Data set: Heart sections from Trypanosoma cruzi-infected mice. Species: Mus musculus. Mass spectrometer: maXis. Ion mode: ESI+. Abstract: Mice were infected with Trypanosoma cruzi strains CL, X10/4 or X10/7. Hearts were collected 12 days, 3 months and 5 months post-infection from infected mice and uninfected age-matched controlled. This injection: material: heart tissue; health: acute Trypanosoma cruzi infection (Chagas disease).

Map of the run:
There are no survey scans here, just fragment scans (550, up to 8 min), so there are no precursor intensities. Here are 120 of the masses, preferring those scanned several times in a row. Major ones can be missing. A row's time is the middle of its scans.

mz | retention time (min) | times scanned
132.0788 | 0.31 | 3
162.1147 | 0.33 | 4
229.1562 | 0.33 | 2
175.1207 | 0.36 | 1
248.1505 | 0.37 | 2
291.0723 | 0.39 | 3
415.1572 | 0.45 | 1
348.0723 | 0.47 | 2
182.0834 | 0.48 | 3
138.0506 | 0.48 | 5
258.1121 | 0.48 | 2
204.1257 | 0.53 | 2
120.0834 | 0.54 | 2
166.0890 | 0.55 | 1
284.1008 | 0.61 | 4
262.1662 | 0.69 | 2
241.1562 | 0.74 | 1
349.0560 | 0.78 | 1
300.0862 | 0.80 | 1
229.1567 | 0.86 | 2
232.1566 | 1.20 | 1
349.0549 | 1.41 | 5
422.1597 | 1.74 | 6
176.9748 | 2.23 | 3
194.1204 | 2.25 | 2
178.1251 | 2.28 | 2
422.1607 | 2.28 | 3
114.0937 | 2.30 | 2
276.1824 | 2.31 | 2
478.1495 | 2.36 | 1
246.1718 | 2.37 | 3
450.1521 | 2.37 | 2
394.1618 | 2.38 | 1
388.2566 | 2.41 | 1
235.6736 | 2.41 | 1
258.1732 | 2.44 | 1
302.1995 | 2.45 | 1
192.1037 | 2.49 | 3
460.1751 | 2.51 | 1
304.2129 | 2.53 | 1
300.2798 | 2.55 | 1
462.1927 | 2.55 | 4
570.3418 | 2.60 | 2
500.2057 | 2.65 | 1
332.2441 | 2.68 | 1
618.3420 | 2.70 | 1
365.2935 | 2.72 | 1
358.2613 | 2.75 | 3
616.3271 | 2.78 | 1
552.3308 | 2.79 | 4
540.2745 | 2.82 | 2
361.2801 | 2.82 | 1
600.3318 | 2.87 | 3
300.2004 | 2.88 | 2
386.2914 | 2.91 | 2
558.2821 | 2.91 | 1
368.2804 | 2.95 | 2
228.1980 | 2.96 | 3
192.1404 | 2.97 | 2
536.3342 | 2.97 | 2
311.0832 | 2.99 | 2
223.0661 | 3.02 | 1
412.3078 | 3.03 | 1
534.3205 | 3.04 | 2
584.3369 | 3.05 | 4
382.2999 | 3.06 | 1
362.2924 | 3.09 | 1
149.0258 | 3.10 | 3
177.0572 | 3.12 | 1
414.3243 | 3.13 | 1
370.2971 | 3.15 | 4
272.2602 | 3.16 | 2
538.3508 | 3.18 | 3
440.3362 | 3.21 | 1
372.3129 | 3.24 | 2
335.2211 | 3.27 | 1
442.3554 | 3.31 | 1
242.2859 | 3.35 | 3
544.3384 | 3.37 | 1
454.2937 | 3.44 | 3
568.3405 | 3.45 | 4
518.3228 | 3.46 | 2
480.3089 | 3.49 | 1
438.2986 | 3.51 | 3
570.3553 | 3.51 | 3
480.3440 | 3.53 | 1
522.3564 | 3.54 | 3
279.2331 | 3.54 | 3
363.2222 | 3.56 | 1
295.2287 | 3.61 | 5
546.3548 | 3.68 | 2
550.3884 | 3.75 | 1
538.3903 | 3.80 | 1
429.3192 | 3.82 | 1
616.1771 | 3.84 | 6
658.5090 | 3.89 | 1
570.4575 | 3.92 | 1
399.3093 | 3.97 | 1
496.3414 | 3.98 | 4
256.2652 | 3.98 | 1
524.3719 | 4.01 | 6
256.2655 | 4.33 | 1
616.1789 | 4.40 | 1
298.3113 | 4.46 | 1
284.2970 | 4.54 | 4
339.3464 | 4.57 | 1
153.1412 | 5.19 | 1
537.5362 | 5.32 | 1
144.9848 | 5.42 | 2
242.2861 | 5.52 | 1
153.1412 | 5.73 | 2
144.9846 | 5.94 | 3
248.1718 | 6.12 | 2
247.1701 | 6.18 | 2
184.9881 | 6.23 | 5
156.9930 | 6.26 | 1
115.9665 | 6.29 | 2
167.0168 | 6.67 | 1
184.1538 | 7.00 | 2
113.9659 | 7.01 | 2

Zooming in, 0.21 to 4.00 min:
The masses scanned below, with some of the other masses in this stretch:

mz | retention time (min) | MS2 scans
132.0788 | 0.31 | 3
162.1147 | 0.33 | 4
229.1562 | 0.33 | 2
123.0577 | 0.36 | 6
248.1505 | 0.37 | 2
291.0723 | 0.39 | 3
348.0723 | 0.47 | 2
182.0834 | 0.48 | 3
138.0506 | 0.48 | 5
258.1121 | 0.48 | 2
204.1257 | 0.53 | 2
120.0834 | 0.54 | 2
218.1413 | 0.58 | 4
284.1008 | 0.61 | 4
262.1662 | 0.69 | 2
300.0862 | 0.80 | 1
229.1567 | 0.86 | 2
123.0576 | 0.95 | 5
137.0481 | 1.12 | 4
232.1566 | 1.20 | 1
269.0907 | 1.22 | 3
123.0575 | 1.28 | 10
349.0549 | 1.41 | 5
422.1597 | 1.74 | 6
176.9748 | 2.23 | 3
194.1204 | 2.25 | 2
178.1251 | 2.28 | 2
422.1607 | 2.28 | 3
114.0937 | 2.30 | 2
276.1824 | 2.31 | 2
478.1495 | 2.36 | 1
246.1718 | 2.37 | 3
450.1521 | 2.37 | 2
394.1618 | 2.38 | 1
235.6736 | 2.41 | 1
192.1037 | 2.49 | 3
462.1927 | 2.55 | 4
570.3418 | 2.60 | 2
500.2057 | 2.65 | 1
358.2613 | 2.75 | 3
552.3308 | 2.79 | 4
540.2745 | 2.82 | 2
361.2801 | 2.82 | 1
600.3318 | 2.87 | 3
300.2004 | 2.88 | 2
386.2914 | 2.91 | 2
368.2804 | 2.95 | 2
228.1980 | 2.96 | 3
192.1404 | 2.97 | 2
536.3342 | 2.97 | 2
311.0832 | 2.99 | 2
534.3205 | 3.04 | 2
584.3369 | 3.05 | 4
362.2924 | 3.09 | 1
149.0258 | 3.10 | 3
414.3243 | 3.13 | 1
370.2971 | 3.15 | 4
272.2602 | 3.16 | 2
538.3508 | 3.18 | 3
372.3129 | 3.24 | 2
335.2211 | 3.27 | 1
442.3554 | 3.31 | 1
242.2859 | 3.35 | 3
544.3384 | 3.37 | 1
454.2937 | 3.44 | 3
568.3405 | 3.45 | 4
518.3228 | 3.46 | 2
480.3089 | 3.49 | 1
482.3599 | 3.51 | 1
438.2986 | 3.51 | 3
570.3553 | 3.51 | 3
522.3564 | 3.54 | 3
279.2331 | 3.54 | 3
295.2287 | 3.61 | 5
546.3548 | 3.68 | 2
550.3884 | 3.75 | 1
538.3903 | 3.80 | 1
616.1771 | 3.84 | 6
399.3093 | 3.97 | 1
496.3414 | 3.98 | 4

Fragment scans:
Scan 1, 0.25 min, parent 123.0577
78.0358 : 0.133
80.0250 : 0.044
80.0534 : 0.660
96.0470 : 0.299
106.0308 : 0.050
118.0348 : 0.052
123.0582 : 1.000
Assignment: Losses from the precursor: HCN to 96.0470, CH3NO to 78.0358. Formula: undetermined. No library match.

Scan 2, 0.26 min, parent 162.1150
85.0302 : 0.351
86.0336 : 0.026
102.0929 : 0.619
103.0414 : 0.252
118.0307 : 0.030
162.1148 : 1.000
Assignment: Losses from the precursor: C3H9N to 103.0414, C2H4O2 to 102.0929. Small ions: 102.0929 C5H12NO+. Formula: undetermined. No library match.

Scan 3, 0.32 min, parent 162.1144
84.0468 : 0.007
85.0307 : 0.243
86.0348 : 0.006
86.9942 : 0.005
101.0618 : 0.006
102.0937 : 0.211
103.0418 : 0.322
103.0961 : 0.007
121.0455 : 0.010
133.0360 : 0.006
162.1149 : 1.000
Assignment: Losses from the precursor: C3H9N to 103.0418, C2H4O2 to 102.0937. Formula: undetermined. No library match.

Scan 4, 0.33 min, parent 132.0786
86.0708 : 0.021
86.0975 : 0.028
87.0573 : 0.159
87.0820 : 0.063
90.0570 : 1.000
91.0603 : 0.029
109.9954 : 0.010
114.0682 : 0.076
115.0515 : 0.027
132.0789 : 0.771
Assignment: Losses from the precursor: CH3NO to 87.0573. Small ions: 87.0820 C5H11O+. Formula: undetermined. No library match.

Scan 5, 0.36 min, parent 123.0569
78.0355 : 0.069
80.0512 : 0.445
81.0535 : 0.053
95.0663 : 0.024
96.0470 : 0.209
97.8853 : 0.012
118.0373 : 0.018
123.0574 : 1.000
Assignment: Losses from the precursor: HCN to 96.0470, HNCO to 80.0512, CH3NO to 78.0355. Small ions: 80.0512 C5H6N+. Formula: undetermined. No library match.

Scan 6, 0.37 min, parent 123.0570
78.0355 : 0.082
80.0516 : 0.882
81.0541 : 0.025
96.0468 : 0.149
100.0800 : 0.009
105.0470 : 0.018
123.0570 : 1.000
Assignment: Losses from the precursor: HCN to 96.0468, HNCO to 80.0516. Formula: undetermined. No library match.

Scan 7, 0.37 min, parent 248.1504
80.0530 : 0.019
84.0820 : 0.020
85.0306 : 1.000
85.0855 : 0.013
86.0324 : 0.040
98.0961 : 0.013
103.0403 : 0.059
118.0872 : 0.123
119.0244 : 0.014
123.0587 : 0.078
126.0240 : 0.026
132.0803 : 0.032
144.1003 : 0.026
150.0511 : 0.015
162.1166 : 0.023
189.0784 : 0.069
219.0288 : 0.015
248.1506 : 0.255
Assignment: Ion formula probably C11H22NO5+. This scan alone may not settle the call. Some main peaks are unassigned, so the spectrum may be mixed.

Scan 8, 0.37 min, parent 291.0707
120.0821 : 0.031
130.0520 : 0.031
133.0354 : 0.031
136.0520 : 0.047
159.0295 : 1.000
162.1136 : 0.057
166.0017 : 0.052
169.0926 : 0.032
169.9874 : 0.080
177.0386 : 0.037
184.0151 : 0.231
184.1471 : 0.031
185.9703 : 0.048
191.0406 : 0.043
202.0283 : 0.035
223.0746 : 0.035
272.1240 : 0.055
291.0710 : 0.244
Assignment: [M+Na]+ of C10H12N4O5; best candidate, uncertain: Inosine, O=c1nc[nH]c2c1ncn2C1OC(CO)C(O)C1O. This scan alone may not settle the call.
Possible structures for C10H12N4O5 [M+Na]+ (probability):
Inosine, O=c1nc[nH]c2c1ncn2C1OC(CO)C(O)C1O (0.69)
Allopurinol riboside, OCC1OC(n2ncc3c(O)ncnc32)C(O)C1O (0.04)
something else (0.27)

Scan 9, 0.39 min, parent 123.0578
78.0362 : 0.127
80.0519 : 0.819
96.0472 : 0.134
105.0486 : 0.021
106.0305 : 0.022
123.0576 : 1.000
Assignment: Losses from the precursor: HCN to 96.0472, HNCO to 80.0519, CH3NO to 78.0362. Formula: undetermined. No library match.

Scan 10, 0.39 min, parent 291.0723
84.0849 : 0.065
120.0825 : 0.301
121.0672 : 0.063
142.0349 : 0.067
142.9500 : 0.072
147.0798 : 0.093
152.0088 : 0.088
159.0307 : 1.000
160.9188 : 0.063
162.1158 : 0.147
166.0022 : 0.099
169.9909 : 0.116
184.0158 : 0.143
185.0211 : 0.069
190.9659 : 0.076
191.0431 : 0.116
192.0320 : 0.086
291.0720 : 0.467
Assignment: [M+Na]+ of C10H12N4O5; best candidate, uncertain: Inosine, O=c1nc[nH]c2c1ncn2C1OC(CO)C(O)C1O. This scan alone may not settle the call.
Peak assignments:
m/z 120.0825 C8H10N+ loss of C2H2N3NaO5
m/z 291.0720 C10H12N4NaO5+ (precursor)
Possible structures for C10H12N4O5 [M+Na]+ (probability):
Inosine, O=c1nc[nH]c2c1ncn2C1OC(CO)C(O)C1O (0.68)
Allopurinol riboside, OCC1OC(n2ncc3c(O)ncnc32)C(O)C1O (0.04)
something else (0.28)

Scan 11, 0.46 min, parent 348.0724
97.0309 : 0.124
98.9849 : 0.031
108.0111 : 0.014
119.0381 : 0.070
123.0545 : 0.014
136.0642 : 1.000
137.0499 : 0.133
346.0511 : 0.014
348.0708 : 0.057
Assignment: Likely adenosine 5'-monophosphate, Nc1ncnc2c1ncn2C1OC(COP(=O)(O)O)C(O)C1O (C10H14N5O7P, [M+H]+).
Possible structures for C10H14N5O7P [M+H]+ (probability):
adenosine 5'-monophosphate, Nc1ncnc2c1ncn2C1OC(COP(=O)(O)O)C(O)C1O (0.81)
3'-AMP, Nc1ncnc2c1ncn2C1OC(CO)C(OP(=O)(O)O)C1O (0.03)
something else (0.16)

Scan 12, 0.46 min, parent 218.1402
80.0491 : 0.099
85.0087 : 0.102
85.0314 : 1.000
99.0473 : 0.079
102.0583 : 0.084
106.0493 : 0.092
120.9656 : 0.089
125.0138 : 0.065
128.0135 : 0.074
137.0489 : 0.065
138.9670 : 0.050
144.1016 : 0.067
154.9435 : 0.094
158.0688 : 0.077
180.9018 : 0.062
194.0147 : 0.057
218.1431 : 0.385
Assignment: Ion formula probably C10H20NO4+. This scan alone may not settle the call. Some main peaks are unassigned, so the spectrum may be mixed.

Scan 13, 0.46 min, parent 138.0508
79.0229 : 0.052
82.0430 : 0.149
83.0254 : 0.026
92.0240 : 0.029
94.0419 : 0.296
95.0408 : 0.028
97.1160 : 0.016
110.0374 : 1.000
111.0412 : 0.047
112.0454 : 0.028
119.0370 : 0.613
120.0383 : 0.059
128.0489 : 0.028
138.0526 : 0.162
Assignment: Ion formula probably C2H8N3O4+. May be an in-source fragment.

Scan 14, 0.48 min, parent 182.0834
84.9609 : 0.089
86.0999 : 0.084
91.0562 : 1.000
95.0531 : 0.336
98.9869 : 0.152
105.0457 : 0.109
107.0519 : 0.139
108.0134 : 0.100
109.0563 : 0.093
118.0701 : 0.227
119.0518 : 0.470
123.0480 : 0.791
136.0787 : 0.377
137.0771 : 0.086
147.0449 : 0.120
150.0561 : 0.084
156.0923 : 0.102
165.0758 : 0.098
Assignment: Losses from the precursor: CH2O2 to 136.0787, C2H5NO2 to 107.0519. Formula candidates: C6H16NO3S+ 0.40. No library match.

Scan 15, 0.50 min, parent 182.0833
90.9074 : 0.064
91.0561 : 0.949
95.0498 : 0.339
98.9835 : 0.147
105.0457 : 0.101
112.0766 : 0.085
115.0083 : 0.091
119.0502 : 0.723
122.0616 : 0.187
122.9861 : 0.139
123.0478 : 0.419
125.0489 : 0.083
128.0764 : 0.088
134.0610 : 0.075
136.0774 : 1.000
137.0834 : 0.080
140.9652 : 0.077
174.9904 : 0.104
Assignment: Likely Tyrosine, NC(Cc1ccc(O)cc1)C(=O)O (C9H11NO3, [M+H]+). Class: Carboxylic acids and derivatives. This scan alone may not settle the call.
Peak assignments:
m/z 95.0498 C6H7O+ (*c1ccc(O)cc1)
m/z 112.0766 C6H10NO+ loss of C3H2O2
m/z 119.0502 C8H7O+ loss of CH5NO2
m/z 122.0616 C7H8NO+ loss of C2H4O2
m/z 134.0610 C8H8NO+ loss of CH4O2
m/z 136.0774 C8H10NO+ tyrosine immonium
Possible structures for C9H11NO3 [M+H]+ (probability):
Tyrosine, NC(Cc1ccc(O)cc1)C(=O)O (0.82)
something else (0.18)

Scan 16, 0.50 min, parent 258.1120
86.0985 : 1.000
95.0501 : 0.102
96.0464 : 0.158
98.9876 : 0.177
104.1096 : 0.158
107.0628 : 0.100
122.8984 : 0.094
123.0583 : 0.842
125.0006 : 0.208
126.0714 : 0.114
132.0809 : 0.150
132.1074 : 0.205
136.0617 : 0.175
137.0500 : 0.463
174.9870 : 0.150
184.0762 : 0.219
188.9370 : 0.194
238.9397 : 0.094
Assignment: The ion is C8H21NO6P+. This scan alone may not settle the call.

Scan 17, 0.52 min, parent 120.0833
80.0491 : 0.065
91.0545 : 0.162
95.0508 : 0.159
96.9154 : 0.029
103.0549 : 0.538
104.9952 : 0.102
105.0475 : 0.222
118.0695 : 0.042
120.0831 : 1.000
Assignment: Small ions: 103.0549 C8H7+. Formula: undetermined. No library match.

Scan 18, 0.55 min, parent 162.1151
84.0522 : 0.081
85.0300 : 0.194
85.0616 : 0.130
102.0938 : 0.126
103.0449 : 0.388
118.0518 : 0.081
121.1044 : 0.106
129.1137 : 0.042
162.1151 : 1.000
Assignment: Losses from the precursor: C2H4O2 to 102.0938. Formula: undetermined. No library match.

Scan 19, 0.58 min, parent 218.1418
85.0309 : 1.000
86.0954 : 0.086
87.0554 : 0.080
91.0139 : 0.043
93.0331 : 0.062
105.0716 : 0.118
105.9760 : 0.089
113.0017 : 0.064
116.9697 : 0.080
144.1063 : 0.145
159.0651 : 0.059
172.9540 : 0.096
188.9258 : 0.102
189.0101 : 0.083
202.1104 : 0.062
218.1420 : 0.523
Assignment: Small ions: 86.0954 C5H12N+. Formula: undetermined. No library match.

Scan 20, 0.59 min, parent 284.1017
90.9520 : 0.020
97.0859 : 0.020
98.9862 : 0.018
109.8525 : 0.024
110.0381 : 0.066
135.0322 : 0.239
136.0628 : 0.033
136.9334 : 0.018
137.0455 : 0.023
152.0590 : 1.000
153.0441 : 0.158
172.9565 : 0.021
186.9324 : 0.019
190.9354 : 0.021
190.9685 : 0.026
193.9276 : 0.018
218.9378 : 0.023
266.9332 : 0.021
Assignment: C10H14N5O5+; most likely C10H13N5O5 as [M+H]+. No structure assigned. This scan alone may not settle the call.
Possible structures for C10H13N5O5 [M+H]+ (probability):
Guanosine, Nc1nc2c(ncn2C2OC(CO)C(O)C2O)c(=O)[nH]1 (0.29)
something else (0.71)

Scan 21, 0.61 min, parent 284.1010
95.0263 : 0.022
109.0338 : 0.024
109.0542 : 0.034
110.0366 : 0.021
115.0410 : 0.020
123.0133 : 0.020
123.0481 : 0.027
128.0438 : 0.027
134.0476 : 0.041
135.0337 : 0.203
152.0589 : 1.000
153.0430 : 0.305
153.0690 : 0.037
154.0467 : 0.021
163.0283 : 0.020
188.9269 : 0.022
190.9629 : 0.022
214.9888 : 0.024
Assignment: C10H14N5O5+; most likely C10H13N5O5 as [M+H]+. No structure assigned. This scan alone may not settle the call.
Possible structures for C10H13N5O5 [M+H]+ (probability):
Guanosine, Nc1nc2c(ncn2C2OC(CO)C(O)C2O)c(=O)[nH]1 (0.23)
7-beta-Ribofuranosylguanine, Nc1nc2ncn(C3OC(CO)C(O)C3O)c2c(=O)[nH]1 (0.03)
Crotonoside, Nc1nc(O)nc2c1ncn2C1OC(CO)C(O)C1O (0.03)
something else (0.71)

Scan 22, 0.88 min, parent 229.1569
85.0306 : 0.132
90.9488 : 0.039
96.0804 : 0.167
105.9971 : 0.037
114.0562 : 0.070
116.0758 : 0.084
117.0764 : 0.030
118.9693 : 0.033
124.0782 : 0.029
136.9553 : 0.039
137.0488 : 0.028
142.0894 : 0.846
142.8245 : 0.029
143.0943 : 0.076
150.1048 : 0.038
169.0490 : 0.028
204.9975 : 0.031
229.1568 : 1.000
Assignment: The ion is C11H21N2O3+. This scan alone may not settle the call.

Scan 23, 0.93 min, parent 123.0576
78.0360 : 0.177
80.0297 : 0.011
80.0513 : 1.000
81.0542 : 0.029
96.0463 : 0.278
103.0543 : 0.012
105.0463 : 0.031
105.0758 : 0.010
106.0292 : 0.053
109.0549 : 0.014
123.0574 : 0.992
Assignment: Losses from the precursor: HCN to 96.0463, HNCO to 80.0513, CH3NO to 78.0360. Formula: undetermined. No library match.

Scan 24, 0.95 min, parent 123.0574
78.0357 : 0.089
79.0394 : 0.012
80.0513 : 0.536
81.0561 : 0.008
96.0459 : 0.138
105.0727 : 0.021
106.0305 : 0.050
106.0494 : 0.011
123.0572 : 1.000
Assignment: Losses from the precursor: HCN to 96.0459, HNCO to 80.0513, CH3NO to 78.0357. Small ions: 96.0459 C5H6NO+. Formula: undetermined. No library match.

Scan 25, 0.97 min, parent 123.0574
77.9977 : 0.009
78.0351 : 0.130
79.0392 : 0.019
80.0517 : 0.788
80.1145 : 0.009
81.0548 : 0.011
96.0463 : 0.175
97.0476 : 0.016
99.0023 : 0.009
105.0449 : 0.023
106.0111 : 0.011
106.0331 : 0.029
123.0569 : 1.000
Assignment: Losses from the precursor: HCN to 96.0463, HNCO to 80.0517, CH3NO to 78.0351. Formula: undetermined. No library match.

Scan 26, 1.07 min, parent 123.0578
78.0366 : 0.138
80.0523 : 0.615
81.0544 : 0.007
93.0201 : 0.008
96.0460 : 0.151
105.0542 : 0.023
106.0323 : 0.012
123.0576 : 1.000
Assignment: Losses from the precursor: HCN to 96.0460, HNCO to 80.0523, CH3NO to 78.0366. Small ions: 96.0460 C5H6NO+. Formula: undetermined. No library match.

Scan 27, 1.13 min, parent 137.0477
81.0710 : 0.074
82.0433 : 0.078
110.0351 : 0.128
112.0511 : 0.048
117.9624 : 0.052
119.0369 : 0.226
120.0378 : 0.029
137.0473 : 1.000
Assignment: Losses from the precursor: H2O to 119.0369. Formula: undetermined. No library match.

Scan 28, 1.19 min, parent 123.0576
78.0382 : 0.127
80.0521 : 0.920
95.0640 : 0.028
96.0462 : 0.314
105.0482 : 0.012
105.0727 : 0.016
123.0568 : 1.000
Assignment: Losses from the precursor: HCN to 96.0462, HNCO to 80.0521. Formula: undetermined. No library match.

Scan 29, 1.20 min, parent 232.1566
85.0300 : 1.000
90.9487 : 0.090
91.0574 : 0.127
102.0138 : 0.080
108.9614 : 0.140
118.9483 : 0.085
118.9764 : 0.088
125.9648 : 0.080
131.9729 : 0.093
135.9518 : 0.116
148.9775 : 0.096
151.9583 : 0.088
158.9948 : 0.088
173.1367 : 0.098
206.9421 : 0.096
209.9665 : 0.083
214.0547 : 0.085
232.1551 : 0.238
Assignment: The ion is C11H22NO4+. This scan alone may not settle the call.
Peak assignments:
m/z 85.0300 C4H5O2+ loss of C7H17NO2
m/z 232.1551 C11H22NO4+ (precursor)

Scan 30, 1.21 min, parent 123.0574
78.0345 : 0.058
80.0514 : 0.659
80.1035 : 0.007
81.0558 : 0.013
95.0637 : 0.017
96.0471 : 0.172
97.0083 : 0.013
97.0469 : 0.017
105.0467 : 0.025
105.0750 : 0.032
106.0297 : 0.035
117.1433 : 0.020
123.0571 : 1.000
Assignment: Losses from the precursor: HCN to 96.0471, HNCO to 80.0514. Small ions: 78.0345 C5H4N+. Formula: undetermined. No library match.

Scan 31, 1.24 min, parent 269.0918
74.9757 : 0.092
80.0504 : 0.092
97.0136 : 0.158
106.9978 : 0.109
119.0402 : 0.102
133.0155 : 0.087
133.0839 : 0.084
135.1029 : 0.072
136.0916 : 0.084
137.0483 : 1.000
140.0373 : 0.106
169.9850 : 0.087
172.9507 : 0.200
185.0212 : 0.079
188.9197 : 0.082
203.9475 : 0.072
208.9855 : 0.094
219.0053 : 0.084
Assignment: Losses from the precursor: C5H8O4 to 137.0483. Small ions: 80.0504 C5H6N+. Formula: undetermined. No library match.

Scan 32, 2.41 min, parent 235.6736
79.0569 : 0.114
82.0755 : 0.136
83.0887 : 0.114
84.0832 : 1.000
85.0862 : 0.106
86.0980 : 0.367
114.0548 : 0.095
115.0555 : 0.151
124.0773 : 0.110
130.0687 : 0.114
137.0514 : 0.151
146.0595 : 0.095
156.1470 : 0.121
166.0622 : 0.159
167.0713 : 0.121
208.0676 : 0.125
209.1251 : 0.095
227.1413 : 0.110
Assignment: Formula: undetermined. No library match.

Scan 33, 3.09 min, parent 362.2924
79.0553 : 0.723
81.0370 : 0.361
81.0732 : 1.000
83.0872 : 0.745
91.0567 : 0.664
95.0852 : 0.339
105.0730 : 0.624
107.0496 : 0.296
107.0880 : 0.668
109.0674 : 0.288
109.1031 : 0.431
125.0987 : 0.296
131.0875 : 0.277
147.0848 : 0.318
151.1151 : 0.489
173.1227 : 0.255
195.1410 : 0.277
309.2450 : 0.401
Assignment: Ion formula probably C19H40NO5+. Another ion of the same compound would help confirm this. Some main peaks are unassigned, so the spectrum may be mixed.

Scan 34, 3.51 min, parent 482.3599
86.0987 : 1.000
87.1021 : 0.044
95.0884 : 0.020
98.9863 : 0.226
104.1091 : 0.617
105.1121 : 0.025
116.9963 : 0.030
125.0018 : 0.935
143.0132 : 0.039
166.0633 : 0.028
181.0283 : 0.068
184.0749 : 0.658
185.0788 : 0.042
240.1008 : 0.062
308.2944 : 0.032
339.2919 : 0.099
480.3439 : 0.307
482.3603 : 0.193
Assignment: Probably LPC O-16:0, C24H52NO6P, as [M+H]+.

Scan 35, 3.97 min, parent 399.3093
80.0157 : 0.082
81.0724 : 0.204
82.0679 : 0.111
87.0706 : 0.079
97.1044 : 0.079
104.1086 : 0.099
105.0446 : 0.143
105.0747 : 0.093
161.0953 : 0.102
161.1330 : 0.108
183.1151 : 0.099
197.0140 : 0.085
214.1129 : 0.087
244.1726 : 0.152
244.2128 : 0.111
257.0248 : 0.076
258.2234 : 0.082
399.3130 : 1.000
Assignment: Small ions: 161.1330 C12H17+, 104.1086 C5H14NO+. Possible markers: 104.1086 (choline). Formula: undetermined. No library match.

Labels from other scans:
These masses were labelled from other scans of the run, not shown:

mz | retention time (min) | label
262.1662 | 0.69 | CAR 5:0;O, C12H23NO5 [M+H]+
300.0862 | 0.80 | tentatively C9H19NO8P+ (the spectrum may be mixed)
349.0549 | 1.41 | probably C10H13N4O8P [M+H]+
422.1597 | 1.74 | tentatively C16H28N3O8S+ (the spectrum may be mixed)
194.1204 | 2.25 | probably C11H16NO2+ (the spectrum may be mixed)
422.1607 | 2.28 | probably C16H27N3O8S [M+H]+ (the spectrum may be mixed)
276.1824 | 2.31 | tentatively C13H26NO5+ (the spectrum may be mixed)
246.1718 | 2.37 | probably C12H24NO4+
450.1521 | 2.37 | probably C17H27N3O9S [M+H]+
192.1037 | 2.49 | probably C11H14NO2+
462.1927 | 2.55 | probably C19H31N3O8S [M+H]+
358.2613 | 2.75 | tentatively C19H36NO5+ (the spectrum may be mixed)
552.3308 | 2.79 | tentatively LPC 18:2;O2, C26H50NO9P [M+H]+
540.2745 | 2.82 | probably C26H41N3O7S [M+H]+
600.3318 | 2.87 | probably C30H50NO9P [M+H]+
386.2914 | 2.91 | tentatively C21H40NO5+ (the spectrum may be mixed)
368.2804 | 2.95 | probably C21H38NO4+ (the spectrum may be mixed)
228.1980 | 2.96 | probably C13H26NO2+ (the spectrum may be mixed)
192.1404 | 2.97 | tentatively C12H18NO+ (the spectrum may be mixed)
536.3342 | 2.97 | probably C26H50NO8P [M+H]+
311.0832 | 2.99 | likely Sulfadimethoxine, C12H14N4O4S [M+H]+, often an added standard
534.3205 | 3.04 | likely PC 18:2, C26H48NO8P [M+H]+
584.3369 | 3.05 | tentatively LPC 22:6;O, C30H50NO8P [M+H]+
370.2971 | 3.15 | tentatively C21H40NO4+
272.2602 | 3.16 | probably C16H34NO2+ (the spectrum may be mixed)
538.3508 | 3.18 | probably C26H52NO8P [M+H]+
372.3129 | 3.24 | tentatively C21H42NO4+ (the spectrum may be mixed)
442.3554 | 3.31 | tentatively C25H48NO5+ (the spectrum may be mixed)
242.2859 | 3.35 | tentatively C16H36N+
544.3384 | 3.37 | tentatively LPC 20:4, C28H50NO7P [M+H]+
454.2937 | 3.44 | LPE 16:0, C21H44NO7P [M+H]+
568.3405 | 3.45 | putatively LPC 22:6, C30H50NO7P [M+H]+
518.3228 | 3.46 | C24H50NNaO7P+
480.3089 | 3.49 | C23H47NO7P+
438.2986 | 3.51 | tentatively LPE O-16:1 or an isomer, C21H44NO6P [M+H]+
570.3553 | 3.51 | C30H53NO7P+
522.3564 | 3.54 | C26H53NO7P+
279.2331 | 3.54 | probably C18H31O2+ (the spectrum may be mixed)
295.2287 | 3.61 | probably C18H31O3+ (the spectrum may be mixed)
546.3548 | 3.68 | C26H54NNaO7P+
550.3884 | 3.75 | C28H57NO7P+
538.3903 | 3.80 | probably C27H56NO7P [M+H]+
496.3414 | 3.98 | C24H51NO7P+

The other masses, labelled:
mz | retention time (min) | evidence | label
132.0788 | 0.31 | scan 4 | no label
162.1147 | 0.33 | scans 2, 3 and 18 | no label
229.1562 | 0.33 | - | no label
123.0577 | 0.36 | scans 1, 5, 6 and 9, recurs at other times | no label (perhaps background, or a peak's tail)
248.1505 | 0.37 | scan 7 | tentatively C11H22NO5+ (the spectrum may be mixed)
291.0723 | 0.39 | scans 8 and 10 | tentatively Inosine, C10H12N4O5 [M+Na]+
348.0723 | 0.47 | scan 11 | likely adenosine 5'-monophosphate, C10H14N5O7P [M+H]+
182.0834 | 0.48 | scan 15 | likely Tyrosine, C9H11NO3 [M+H]+
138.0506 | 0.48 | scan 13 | tentatively C2H8N3O4+
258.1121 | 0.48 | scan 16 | probably C8H21NO6P+
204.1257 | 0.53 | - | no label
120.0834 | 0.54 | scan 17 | no label
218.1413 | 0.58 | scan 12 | tentatively C10H20NO4+ (the spectrum may be mixed)
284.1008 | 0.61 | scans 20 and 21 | probably C10H13N5O5 [M+H]+
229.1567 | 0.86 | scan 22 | probably C11H21N2O3+
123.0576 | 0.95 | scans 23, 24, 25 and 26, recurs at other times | no label (perhaps background, or a peak's tail)
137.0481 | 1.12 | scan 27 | no label
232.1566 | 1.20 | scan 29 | probably C11H22NO4+
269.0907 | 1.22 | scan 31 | no label
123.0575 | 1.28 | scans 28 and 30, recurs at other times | no label (perhaps background, or a peak's tail)
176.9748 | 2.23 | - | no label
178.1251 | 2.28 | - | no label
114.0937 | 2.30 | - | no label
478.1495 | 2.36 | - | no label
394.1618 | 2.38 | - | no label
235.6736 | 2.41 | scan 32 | no label
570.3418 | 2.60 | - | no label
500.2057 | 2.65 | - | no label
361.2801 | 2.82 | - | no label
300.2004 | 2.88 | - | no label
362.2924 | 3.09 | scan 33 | tentatively C19H40NO5+ (the spectrum may be mixed)
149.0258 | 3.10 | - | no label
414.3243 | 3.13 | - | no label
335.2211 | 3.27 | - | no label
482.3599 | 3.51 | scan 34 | likely LPC O-16:0, C24H52NO6P [M+H]+
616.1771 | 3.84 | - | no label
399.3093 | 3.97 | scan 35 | no label